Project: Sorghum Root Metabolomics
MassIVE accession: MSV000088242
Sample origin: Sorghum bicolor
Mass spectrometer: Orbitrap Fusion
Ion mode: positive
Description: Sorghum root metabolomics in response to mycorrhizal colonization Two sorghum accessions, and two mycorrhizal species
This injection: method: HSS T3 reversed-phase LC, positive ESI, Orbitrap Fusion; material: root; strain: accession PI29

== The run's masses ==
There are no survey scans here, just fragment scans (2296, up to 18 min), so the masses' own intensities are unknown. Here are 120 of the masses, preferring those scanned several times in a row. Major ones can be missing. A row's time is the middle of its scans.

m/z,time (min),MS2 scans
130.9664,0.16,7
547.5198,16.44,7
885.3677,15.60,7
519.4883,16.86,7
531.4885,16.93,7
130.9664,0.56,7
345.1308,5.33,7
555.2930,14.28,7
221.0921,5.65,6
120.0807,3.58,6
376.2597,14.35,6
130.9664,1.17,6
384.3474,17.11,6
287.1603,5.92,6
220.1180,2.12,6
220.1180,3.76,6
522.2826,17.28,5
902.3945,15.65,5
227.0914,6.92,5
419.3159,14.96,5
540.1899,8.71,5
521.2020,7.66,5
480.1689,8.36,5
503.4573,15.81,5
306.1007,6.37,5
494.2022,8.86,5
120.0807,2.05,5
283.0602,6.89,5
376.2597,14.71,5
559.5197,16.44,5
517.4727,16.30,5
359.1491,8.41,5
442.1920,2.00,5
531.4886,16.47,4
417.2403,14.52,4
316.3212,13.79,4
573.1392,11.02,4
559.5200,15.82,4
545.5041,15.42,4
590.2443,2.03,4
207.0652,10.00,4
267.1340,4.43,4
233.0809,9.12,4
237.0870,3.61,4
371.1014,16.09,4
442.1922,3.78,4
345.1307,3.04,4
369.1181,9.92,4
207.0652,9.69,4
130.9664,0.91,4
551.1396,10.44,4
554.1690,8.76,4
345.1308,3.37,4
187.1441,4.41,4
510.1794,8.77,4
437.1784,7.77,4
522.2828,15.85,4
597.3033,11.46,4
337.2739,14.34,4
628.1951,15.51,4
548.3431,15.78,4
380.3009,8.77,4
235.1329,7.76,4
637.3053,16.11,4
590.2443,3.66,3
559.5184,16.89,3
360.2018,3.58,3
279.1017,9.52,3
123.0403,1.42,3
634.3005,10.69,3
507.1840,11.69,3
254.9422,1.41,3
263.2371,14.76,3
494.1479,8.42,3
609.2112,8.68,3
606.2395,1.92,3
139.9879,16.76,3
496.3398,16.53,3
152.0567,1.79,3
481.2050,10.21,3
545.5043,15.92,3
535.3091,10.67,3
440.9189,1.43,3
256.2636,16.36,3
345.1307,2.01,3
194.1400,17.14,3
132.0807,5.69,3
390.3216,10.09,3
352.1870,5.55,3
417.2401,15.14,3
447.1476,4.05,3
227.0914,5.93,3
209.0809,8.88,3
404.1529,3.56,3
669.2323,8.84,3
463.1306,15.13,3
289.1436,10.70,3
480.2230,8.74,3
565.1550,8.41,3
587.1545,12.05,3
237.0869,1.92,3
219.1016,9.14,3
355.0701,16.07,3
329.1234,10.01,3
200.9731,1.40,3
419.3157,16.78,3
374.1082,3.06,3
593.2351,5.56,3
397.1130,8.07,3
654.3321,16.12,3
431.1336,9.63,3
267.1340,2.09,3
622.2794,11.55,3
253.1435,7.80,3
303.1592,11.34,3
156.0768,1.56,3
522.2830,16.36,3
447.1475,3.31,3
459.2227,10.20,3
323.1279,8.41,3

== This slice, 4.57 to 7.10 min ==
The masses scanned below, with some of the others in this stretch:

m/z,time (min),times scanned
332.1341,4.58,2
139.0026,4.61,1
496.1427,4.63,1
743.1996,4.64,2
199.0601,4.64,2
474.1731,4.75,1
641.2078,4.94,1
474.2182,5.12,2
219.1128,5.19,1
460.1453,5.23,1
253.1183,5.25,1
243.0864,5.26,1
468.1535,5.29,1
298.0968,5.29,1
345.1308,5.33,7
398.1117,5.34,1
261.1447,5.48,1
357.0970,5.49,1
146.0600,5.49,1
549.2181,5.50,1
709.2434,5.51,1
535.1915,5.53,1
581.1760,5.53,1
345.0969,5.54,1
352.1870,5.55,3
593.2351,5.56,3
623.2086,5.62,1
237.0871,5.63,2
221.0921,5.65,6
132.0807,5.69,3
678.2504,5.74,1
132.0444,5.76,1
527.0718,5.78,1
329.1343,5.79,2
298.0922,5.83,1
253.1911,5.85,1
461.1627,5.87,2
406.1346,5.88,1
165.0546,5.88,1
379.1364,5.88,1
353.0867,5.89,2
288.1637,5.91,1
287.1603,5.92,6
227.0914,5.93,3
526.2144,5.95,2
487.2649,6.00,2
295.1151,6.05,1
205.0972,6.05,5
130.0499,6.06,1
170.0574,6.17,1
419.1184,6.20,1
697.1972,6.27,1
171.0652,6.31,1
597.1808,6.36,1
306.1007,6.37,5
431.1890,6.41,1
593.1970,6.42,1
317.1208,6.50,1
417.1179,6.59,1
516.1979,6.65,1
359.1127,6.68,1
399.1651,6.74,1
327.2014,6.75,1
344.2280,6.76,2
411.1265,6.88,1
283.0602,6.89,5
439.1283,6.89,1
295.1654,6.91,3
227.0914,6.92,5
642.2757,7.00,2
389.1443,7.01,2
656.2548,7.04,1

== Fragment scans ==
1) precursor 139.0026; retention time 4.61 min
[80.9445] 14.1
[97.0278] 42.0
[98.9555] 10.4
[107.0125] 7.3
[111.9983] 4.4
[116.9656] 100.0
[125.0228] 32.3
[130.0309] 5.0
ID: Likely inorganic or metal-containing ion.

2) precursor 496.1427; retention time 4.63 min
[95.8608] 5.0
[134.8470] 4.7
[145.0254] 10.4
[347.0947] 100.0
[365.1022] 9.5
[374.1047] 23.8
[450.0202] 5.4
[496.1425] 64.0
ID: [M+Na]+ of C20H27NO12; a weak lead is Dhurrin 6'-glucoside, N#CC(OC1OC(COC2OC(CO)C(O)C(O)C2O)C(O)C(O)C1O)c1ccc(O)cc1 or something close to it. Class: Organooxygen compounds.
Structure candidates for C20H27NO12 [M+Na]+, most likely first: 5% N#CC(OC1OC(CO)C(O)C(O)C1OC1OC(CO)C(O)C(O)C1O)c1ccc(O)cc1 (in silico); 5% Dhurrin 6'-glucoside, N#CC(OC1OC(COC2OC(CO)C(O)C(O)C2O)C(O)C(O)C1O)c1ccc(O)cc1; 90% something else
Peak formulas, by exact mass: 496.1425 precursor; 374.1047 C13H21NNaO10+; 347.0947 C12H20NaO10+; 145.0254 C7H6NaO2+

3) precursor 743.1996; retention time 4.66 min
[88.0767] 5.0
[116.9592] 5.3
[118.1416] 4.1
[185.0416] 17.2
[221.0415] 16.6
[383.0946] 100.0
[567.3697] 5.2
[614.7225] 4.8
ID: Tentative composition C30H40NaO20+.
Peak formulas, by exact mass: 383.0946 C15H20NaO10+; 221.0415 C9H10NaO5+; 185.0416 C6H10NaO5+

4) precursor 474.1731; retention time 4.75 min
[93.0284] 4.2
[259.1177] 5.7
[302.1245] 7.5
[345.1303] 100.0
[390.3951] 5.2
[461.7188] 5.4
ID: [M+H]+ of C20H23N7O7; a weak lead is Folinic acid, Nc1nc(=O)c2c([nH]1)NCC(CNc1ccc(C(=O)NC(CCC(=O)O)C(=O)O)cc1)N2C=O or something close to it. Class: Carboxylic acids and derivatives.
Structure candidates for C20H23N7O7 [M+H]+, most likely first: 28% Folinic acid, Nc1nc(=O)c2c([nH]1)NCC(CNc1ccc(C(=O)NC(CCC(=O)O)C(=O)O)cc1)N2C=O; 15% CN1C(=O)c2nc(N)nc(=O)n2CC1CNc1ccc(C(=O)NC(CCC(=O)O)C(=O)O)cc1; 5% 10-Formyltetrahydrofolate, Nc1nc2c(c(=O)[nH]1)NC(CN(C=O)c1ccc(C(=O)NC(CCC(=O)O)C(=O)O)cc1)CN2; 5% Nc1nc(O)c2c(n1)NC(CNc1ccc(C(=O)NC(CCC(=O)O)C(=O)O)cc1)CN2C=O; 47% something else
Peak formulas, by exact mass: 302.1245 C14H16N5O3+

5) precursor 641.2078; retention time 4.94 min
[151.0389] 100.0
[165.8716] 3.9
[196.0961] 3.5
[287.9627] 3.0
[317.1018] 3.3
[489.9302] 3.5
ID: Tentative composition C29H37O16+. Class: Tannins.
Peak formulas, by exact mass: 151.0389 C8H7O3+

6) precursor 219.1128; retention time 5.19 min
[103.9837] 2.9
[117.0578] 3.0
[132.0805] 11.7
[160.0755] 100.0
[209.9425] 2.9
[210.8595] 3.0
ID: [M+H]+ of C12H14N2O2; a weak lead is N-Acetylserotonin, CC(=O)NCCc1c[nH]c2ccc(O)cc12 or something close to it. Class: Indoles and derivatives.
Structure candidates for C12H14N2O2 [M+H]+, most likely first: 15% N-Acetylserotonin, CC(=O)NCCc1c[nH]c2ccc(O)cc12; 85% something else
Peak formulas, by exact mass: 160.0755 C10H10NO+ loss of C2H5NO; 132.0805 C9H10N+ loss of C3H5NO2

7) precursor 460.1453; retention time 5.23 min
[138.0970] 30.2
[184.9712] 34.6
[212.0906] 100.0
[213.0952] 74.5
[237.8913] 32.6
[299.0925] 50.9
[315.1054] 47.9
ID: Tentative composition C19H26NO12+. This scan alone may not settle the call.
Peak formulas, by exact mass: 315.1054 C14H19O8+; 213.0952 C7H17O7+; 212.0906 C10H14NO4+

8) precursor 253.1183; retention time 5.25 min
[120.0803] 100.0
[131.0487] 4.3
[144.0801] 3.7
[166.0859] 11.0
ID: [M+H]+ of C12H16N2O4; a weak lead is H-Phe-Ser-OH, NC(Cc1ccccc1)C(=O)NC(CO)C(=O)O or something close to it. Class: Carboxylic acids and derivatives.
Peak formulas, by exact mass: 166.0859 C9H12NO2+ loss of C3H5NO2; 131.0487 C9H7O+; 120.0803 C8H10N+

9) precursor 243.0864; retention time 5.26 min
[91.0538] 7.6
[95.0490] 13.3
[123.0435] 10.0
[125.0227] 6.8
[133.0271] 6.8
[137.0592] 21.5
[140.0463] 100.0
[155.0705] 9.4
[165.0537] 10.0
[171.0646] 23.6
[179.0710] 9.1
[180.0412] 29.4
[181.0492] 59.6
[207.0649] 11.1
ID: Ion C11H15O6+, likely [M+H]+ of C11H14O6; structure open. Class: Organooxygen compounds.
Structure candidates for C11H14O6 [M+H]+, most likely first: 48% 2,3-dihydroxy-1-(4-hydroxy-3,5-dimethoxyphenyl)propan-1-one, COc1cc(C(=O)C(O)CO)cc(OC)c1O; 4% methyl 2-hydroxy-2-(4-hydroxy-3,5-dimethoxyphenyl)acetate, COC(=O)C(O)c1cc(OC)c(O)c(OC)c1; 48% something else
Peak formulas, by exact mass: 207.0649 C11H11O4+ loss of 2 H2O; 181.0492 C9H9O4+ loss of C2H6O2; 180.0412 C9H8O4+•; 171.0646 C8H11O4+ loss of C3H4O2; 165.0537 C9H9O3+ loss of C2H6O3; 155.0705 C8H11O3+ loss of C3H4O3; 140.0463 C7H8O3+•; 137.0592 C8H9O2+; 133.0271 C8H5O2+; 125.0227 C6H5O3+; 123.0435 C7H7O2+; 95.0490 C6H7O+; 91.0538 C7H7+

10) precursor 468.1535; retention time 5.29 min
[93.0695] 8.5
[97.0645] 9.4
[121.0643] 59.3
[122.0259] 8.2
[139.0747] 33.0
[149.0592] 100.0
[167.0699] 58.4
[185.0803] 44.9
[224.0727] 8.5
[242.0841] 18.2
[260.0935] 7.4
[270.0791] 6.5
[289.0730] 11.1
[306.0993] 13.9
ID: Neutral losses: C6H10O5 to 306.0993. Fragments with one fitting formula: 167.0699 C9H11O3+, 121.0643 C8H9O+, 97.0645 C6H9O+, 93.0695 C7H9+.

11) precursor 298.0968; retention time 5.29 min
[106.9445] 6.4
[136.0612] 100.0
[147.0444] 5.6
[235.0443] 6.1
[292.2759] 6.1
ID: Ion C11H16N5O3S+, likely [M+H]+ of C11H15N5O3S; structure open.
Structure candidates for C11H15N5O3S [M+H]+, most likely first: 11% 5'-methylthioadenosine, CSCC1OC(n2cnc3c(N)ncnc32)C(O)C1O; 89% something else
Peak formulas, by exact mass: 136.0612 C5H6N5+

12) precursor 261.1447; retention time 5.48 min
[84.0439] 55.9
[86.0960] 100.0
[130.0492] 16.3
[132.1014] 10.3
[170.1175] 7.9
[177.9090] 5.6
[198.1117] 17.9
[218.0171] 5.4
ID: C11H20N2O5, seen as [M+H]+. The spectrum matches gamma-Glutamylleucine, CC(C)CC(NC(=O)CCC(N)C(=O)O)C(=O)O (MSI level 2). Stereochemistry is not determined. Compound class: Organic acids and derivatives / Carboxylic acids and derivatives.
Peak formulas, by exact mass: 198.1117 C10H16NO3+ loss of CH5NO2; 170.1175 C9H16NO2+ loss of C2H5NO3; 132.1014 C6H14NO2+; 130.0492 C5H8NO3+; 86.0960 C5H12N+; 84.0439 C4H6NO+

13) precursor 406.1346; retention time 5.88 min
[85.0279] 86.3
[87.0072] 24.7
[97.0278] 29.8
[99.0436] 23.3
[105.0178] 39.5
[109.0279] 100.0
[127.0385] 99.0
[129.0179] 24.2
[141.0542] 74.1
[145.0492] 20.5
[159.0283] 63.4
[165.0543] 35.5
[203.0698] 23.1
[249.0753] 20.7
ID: Ion C16H24NO11+, likely [M+NH4]+ of C16H20O11; structure open. Class: Organooxygen compounds.
Structure candidates for C16H20O11 [M+NH4]+, most likely first: 13% COc1cc(OC2OC(COC(=O)CC(=O)O)C(O)C(O)C2O)ccc1O (in silico); 87% something else
Peak formulas, by exact mass: 249.0753 C13H13O5+; 203.0698 C12H11O3+; 165.0543 C9H9O3+; 159.0283 C6H7O5+; 145.0492 C6H9O4+; 141.0542 C7H9O3+; 129.0179 C5H5O4+; 127.0385 C6H7O3+; 109.0279 C6H5O2+; 105.0178 C3H5O4+; 99.0436 C5H7O2+; 97.0278 C5H5O2+; 87.0072 C3H3O3+; 85.0279 C4H5O2+

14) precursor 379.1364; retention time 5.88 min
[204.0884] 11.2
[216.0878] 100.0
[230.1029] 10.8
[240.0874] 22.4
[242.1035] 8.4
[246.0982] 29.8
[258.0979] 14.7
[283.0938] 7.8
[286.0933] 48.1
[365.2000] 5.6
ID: Ion C15H19N6O6+, likely [M+H]+ of C15H18N6O6; structure open.
Structure candidates for C15H18N6O6 [M+H]+, most likely first: 22% COC(=O)NC(C(=O)O)C(O)Cc1c(C)nc2n(C)c3nc[nH]c3c(=O)n12 (in silico); 78% something else
Peak formulas, by exact mass: 286.0933 C13H12N5O3+ loss of C2H7NO3; 283.0938 C13H11N6O2+; 258.0979 C12H12N5O2+; 246.0982 C11H12N5O2+; 242.1035 C12H12N5O+; 240.0874 C12H10N5O+; 230.1029 C11H12N5O+; 216.0878 C10H10N5O+; 204.0884 C11H12N2O2+•

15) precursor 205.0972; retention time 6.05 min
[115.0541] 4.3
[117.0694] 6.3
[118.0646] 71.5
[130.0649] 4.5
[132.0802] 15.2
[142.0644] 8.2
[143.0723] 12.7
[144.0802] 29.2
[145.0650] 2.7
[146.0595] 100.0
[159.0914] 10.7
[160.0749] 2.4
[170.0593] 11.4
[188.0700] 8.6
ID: [M+H]+ of Tryptophan (C11H12N2O2); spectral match. NC(Cc1c[nH]c2ccccc12)C(=O)O. Class: Organoheterocyclic compounds / Indoles and derivatives.
Peak formulas, by exact mass: 188.0700 C11H10NO2+ loss of NH3; 170.0593 C11H8NO+ loss of H2O + NH3; 160.0749 C10H10NO+ loss of CH3NO; 159.0914 C10H11N2+ tryptophan immonium; 146.0595 C9H8NO+ loss of C2H5NO; 144.0802 C10H10N+ loss of CH3NO2; 143.0723 C10H9N+•; 142.0644 C10H8N+ loss of CH5NO2; 132.0802 C9H10N+ (piece *Cc1c[nH]c2ccccc12); 130.0649 C9H8N+ indolylmethyl (quinolinium); 118.0646 C8H8N+ (piece *c1c[nH]c2ccccc12); 117.0694 C9H9+ loss of C2H4N2O2; 115.0541 C9H7+ loss of C2H6N2O2

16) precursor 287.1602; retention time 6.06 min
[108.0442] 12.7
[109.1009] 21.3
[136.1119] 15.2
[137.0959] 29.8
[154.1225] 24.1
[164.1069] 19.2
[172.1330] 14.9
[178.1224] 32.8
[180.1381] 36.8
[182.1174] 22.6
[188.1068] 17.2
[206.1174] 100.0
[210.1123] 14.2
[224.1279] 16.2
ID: Ion C13H23N2O5+, likely [M+H]+ of C13H22N2O5; structure open. Class: Carboxylic acids and derivatives.
Peak formulas, by exact mass: 224.1279 C12H18NO3+ loss of CH5NO2; 210.1123 C11H16NO3+ loss of C2H7NO2; 206.1174 C12H16NO2+; 188.1068 C12H14NO+; 182.1174 C10H16NO2+; 180.1381 C11H18NO+; 178.1224 C11H16NO+; 172.1330 C9H18NO2+; 164.1069 C10H14NO+; 154.1225 C9H16NO+; 137.0959 C9H13O+; 136.1119 C9H14N+; 109.1009 C8H13+; 108.0442 C6H6NO+

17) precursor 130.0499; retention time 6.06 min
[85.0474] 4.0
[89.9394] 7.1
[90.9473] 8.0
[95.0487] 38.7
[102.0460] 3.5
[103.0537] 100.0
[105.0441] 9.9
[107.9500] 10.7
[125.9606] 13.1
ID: Tentative composition C5H8NO3+. Much of the strong signal is not assigned to this ion.

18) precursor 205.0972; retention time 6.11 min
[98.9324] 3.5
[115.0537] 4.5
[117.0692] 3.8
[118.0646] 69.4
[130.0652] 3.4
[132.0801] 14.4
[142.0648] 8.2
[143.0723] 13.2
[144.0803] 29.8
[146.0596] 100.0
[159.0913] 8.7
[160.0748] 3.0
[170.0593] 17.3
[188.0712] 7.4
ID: Tryptophan, C11H12N2O2, [M+H]+, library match (level 2). SMILES NC(Cc1c[nH]c2ccccc12)C(=O)O. (Organoheterocyclic compounds > Indoles and derivatives).
Peak formulas, by exact mass: 170.0593 C11H8NO+ loss of H2O + NH3; 160.0748 C10H10NO+ loss of CH3NO; 159.0913 C10H11N2+ tryptophan immonium; 146.0596 C9H8NO+ loss of C2H5NO; 144.0803 C10H10N+ loss of CH3NO2; 143.0723 C10H9N+•; 142.0648 C10H8N+ loss of CH5NO2; 132.0801 C9H10N+ (piece *Cc1c[nH]c2ccccc12); 130.0652 C9H8N+ indolylmethyl (quinolinium); 118.0646 C8H8N+ (piece *c1c[nH]c2ccccc12); 117.0692 C9H9+ loss of C2H4N2O2; 115.0537 C9H7+ loss of C2H6N2O2

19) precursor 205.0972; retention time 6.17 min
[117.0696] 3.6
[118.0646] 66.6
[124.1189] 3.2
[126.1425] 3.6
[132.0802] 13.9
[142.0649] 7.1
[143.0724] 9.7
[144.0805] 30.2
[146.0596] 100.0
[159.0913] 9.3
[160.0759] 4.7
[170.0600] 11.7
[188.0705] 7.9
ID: Neutral formula C11H12N2O2 ([M+H]+); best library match Tryptophan, SMILES NC(Cc1c[nH]c2ccccc12)C(=O)O. (Organoheterocyclic compounds / Indoles and derivatives).
Peak formulas, by exact mass: 188.0705 C11H10NO2+ loss of NH3; 170.0600 C11H8NO+ loss of H2O + NH3; 160.0759 C10H10NO+ loss of CH3NO; 159.0913 C10H11N2+ tryptophan immonium; 146.0596 C9H8NO+ loss of C2H5NO; 144.0805 C10H10N+ loss of CH3NO2; 142.0649 C10H8N+ loss of CH5NO2; 132.0802 C9H10N+ (piece *Cc1c[nH]c2ccccc12); 118.0646 C8H8N+ (piece *c1c[nH]c2ccccc12); 117.0696 C9H9+ loss of C2H4N2O2

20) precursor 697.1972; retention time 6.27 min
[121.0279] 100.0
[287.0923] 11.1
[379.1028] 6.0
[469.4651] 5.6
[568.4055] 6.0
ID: Ion formula C31H37O18+; adduct and structure open.
Peak formulas, by exact mass: 121.0279 C7H5O2+

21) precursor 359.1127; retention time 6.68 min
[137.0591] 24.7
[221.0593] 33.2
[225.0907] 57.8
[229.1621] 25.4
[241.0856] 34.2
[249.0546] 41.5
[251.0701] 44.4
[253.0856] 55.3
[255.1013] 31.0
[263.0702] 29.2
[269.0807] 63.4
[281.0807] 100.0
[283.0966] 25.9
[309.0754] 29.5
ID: Ion C19H19O7+, likely [M+H]+ of C19H18O7; structure open.
Peak formulas, by exact mass: 309.0754 C18H13O5+; 281.0807 C17H13O4+ loss of C2H6O3; 269.0807 C16H13O4+ loss of C3H6O3; 263.0702 C17H11O3+; 255.1013 C16H15O3+; 253.0856 C16H13O3+; 251.0701 C16H11O3+; 249.0546 C16H9O3+; 241.0856 C15H13O3+; 225.0907 C15H13O2+; 221.0593 C15H9O2+; 137.0591 C8H9O2+

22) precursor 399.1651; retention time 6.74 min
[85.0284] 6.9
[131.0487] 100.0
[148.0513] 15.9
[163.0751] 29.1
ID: Ion C19H27O9+, likely [M+H]+ of C19H26O9; structure open.
Peak formulas, by exact mass: 163.0751 C10H11O2+; 148.0513 C9H8O2+•; 131.0487 C9H7O+; 85.0284 C4H5O2+

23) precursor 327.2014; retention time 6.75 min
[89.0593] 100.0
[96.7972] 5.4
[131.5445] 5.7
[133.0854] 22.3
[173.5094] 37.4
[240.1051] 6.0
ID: heptaethylene glycol, OCCOCCOCCOCCOCCOCCOCCO; C14H30O8, [M+H]+. No standard was run. Class: Organooxygen compounds.
Structure candidates for C14H30O8 [M+H]+, most likely first: 97% heptaethylene glycol, OCCOCCOCCOCCOCCOCCOCCO; 3% something else
Peak formulas, by exact mass: 133.0854 C6H13O3+ (piece *CCOCCOCCO); 89.0593 C4H9O2+ (piece *CCOCCO)

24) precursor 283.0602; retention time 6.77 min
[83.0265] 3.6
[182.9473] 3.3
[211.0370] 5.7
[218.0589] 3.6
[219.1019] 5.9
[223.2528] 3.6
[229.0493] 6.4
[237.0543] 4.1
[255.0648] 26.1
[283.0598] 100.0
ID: Ion C16H11O5+, likely [M+H]+ of C16H10O5; structure open.
Structure candidates for C16H10O5 [M+H]+, most likely first: 12% COc1c(C=O)c(O)cc2c1C(=O)c1ccccc1C2=O; 88% something else
Peak formulas, by exact mass: 283.0598 precursor; 255.0648 C15H11O4+ loss of CO; 237.0543 C15H9O3+ loss of CH2O2; 229.0493 C13H9O4+ loss of C3H2O

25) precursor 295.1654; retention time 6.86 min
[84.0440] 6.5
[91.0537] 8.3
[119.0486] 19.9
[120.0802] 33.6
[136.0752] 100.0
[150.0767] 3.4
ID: Tentative: H-Tyr-Leu-OH (C15H22N2O4, [M+H]+), CC(C)CC(NC(=O)C(N)Cc1ccc(O)cc1)C(=O)O, or a close isomer. Alternative with the same formula: H-Tyr-Ile-OH (CCC(C)C(NC(=O)C(N)Cc1ccc(O)cc1)C(=O)O). Belongs to Organic acids and derivatives / Carboxylic acids and derivatives.
Peak formulas, by exact mass: 136.0752 C8H10NO+; 120.0802 C8H10N+; 119.0486 C8H7O+; 91.0537 C7H7+; 84.0440 C4H6NO+

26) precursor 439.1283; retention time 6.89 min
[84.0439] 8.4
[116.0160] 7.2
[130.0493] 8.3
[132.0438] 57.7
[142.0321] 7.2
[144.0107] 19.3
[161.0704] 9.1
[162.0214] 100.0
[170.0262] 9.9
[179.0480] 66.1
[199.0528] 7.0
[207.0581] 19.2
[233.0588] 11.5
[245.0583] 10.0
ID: Ion C18H23N4O7S+, likely [M+H]+ of C18H22N4O7S; structure open. Class: Carboxylic acids and derivatives.
Peak formulas, by exact mass: 207.0581 C10H11N2OS+; 170.0262 C7H8NO2S+; 162.0214 C5H8NO3S+; 161.0704 C9H9N2O+; 144.0107 C5H6NO2S+; 142.0321 C6H8NOS+; 132.0438 C8H6NO+; 130.0493 C5H8NO3+; 116.0160 C4H6NOS+; 84.0439 C4H6NO+

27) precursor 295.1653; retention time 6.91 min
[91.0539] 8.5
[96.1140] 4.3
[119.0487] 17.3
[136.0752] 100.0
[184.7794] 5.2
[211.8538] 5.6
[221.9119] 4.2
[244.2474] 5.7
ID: [M+H]+ of C15H22N2O4: H-Tyr-Leu-OH, CC(C)CC(NC(=O)C(N)Cc1ccc(O)cc1)C(=O)O, or an isomer much like it. Class: Carboxylic acids and derivatives.
Structure candidates for C15H22N2O4 [M+H]+, most likely first: 40% H-Tyr-Leu-OH, CC(C)CC(NC(=O)C(N)Cc1ccc(O)cc1)C(=O)O; 9% H-Tyr-Ile-OH, CCC(C)C(NC(=O)C(N)Cc1ccc(O)cc1)C(=O)O; 51% something else
Peak formulas, by exact mass: 136.0752 C8H10NO+; 119.0487 C8H7O+; 91.0539 C7H7+

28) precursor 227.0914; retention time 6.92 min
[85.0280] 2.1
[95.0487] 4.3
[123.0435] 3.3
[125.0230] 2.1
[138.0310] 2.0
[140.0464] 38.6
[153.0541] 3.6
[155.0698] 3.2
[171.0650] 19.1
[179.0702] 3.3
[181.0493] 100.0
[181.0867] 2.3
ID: Ion formula C11H15O5+; adduct and structure open. Class: Organooxygen compounds.
Peak formulas, by exact mass: 181.0493 C9H9O4+ loss of C2H6O; 171.0650 C8H11O4+ loss of C3H4O; 140.0464 C7H8O3+•; 95.0487 C6H7O+

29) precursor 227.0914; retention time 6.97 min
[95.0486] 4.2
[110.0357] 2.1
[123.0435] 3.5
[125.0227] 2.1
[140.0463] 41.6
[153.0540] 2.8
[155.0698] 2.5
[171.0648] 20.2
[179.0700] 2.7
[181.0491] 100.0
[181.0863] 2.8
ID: Ion formula C11H15O5+; adduct and structure open. Class: Organooxygen compounds.
Peak formulas, by exact mass: 181.0491 C9H9O4+ loss of C2H6O; 171.0648 C8H11O4+ loss of C3H4O; 140.0463 C7H8O3+•; 95.0486 C6H7O+

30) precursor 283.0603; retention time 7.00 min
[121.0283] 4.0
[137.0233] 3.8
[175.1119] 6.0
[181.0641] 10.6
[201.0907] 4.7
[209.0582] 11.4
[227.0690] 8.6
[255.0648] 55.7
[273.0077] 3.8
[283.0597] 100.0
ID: Ion C16H11O5+, likely [M+H]+ of C16H10O5; structure open.
Peak formulas, by exact mass: 283.0597 precursor; 255.0648 C15H11O4+ loss of CO; 227.0690 C14H11O3+ loss of C2O2; 209.0582 C14H9O2+ loss of C2H2O3; 181.0641 C13H9O+; 137.0233 C7H5O3+; 121.0283 C7H5O2+

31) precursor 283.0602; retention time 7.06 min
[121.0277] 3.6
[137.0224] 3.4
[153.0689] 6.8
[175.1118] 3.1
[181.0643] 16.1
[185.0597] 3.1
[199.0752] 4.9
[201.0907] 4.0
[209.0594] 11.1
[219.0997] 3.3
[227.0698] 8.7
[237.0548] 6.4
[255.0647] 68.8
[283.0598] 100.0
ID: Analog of 1-Hydroxyanthraquinone (O=C1c2ccccc2C(=O)c2c(O)cccc21); mass difference +58.0055, +C2H2O2. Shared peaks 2, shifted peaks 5. That gives C16H10O5 ([M+H]+). The formula is firmer than the structure.
Peak formulas, by exact mass: 283.0598 precursor; 255.0647 C15H11O4+ loss of CO; 237.0548 C15H9O3+ loss of CH2O2; 227.0698 C14H11O3+ loss of C2O2; 209.0594 C14H9O2+ loss of C2H2O3; 199.0752 C13H11O2+ loss of C3O3; 181.0643 C13H9O+; 153.0689 C12H9+

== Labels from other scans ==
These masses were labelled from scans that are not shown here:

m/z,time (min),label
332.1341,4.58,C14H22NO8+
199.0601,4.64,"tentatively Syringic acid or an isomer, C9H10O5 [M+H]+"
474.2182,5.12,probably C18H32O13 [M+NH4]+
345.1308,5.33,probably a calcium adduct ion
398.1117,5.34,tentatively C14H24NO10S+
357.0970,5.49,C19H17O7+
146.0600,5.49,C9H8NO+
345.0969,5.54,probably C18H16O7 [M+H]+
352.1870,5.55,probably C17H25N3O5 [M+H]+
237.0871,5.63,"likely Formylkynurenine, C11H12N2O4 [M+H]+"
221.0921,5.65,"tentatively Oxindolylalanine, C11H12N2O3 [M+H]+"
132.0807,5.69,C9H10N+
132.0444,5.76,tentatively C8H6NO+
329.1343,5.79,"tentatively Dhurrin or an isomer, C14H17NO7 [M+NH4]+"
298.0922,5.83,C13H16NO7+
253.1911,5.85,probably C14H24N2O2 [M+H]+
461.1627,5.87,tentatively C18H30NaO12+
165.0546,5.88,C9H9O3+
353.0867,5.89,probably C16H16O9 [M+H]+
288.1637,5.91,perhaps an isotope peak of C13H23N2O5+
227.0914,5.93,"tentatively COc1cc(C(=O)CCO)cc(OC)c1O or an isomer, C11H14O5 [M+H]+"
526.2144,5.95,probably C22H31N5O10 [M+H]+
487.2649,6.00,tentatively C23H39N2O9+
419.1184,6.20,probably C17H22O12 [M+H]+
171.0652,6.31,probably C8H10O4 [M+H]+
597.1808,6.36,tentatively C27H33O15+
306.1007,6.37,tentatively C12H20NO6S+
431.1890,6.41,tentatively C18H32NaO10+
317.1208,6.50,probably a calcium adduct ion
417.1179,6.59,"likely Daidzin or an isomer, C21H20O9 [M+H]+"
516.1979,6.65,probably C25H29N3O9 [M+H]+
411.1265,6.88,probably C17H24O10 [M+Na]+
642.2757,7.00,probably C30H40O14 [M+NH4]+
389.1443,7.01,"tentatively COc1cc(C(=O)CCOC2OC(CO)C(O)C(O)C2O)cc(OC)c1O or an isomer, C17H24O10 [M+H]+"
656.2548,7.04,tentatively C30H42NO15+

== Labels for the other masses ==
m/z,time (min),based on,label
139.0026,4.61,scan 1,probably an inorganic or metal-containing ion
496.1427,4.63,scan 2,"tentatively Dhurrin 6'-glucoside or an isomer, C20H27NO12 [M+Na]+"
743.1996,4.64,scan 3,tentatively C30H40NaO20+
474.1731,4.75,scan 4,"tentatively Folinic acid or an isomer, C20H23N7O7 [M+H]+"
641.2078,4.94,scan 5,tentatively C29H37O16+
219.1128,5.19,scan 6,"tentatively N-Acetylserotonin or an isomer, C12H14N2O2 [M+H]+"
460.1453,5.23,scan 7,tentatively C19H26NO12+
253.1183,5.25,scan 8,"tentatively H-Phe-Ser-OH or an isomer, C12H16N2O4 [M+H]+"
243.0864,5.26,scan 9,probably C11H14O6 [M+H]+
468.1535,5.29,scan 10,no label
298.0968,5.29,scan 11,probably C11H15N5O3S [M+H]+
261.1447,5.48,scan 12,"putatively gamma-Glutamylleucine or an isomer, C11H20N2O5 [M+H]+"
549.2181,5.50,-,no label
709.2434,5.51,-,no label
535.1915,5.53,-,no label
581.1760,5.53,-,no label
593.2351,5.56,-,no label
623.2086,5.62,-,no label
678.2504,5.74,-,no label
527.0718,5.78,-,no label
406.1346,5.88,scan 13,probably C16H20O11 [M+NH4]+
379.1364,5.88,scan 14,probably C15H18N6O6 [M+H]+
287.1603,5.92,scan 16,probably C13H22N2O5 [M+H]+
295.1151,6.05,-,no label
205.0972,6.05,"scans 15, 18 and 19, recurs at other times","putatively Tryptophan, C11H12N2O2 [M+H]+ (perhaps background, or a peak's tail)"
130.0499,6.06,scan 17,tentatively C5H8NO3+ (the spectrum may be mixed)
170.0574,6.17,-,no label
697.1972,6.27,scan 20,C31H37O18+
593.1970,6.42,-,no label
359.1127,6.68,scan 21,probably C19H18O7 [M+H]+
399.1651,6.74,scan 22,probably C19H26O9 [M+H]+
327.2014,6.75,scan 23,"heptaethylene glycol, C14H30O8 [M+H]+, usually a lab contaminant"
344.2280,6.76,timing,"probably [M+NH4]+ of the molecule that gives 327.2014 (heptaethylene glycol), usually a lab contaminant"
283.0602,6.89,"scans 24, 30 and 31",probably C16H10O5 [M+H]+
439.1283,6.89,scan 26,probably C18H22N4O7S [M+H]+
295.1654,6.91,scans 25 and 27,"H-Tyr-Leu-OH or an isomer, C15H22N2O4 [M+H]+"
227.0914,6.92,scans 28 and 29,C11H15O5+

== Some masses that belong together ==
- At 6.75 min, 2 masses probably come from one molecule, heptaethylene glycol (C14H30O8), usually a lab contaminant: 327.2014 [M+H]+ and 344.2280 [M+NH4]+.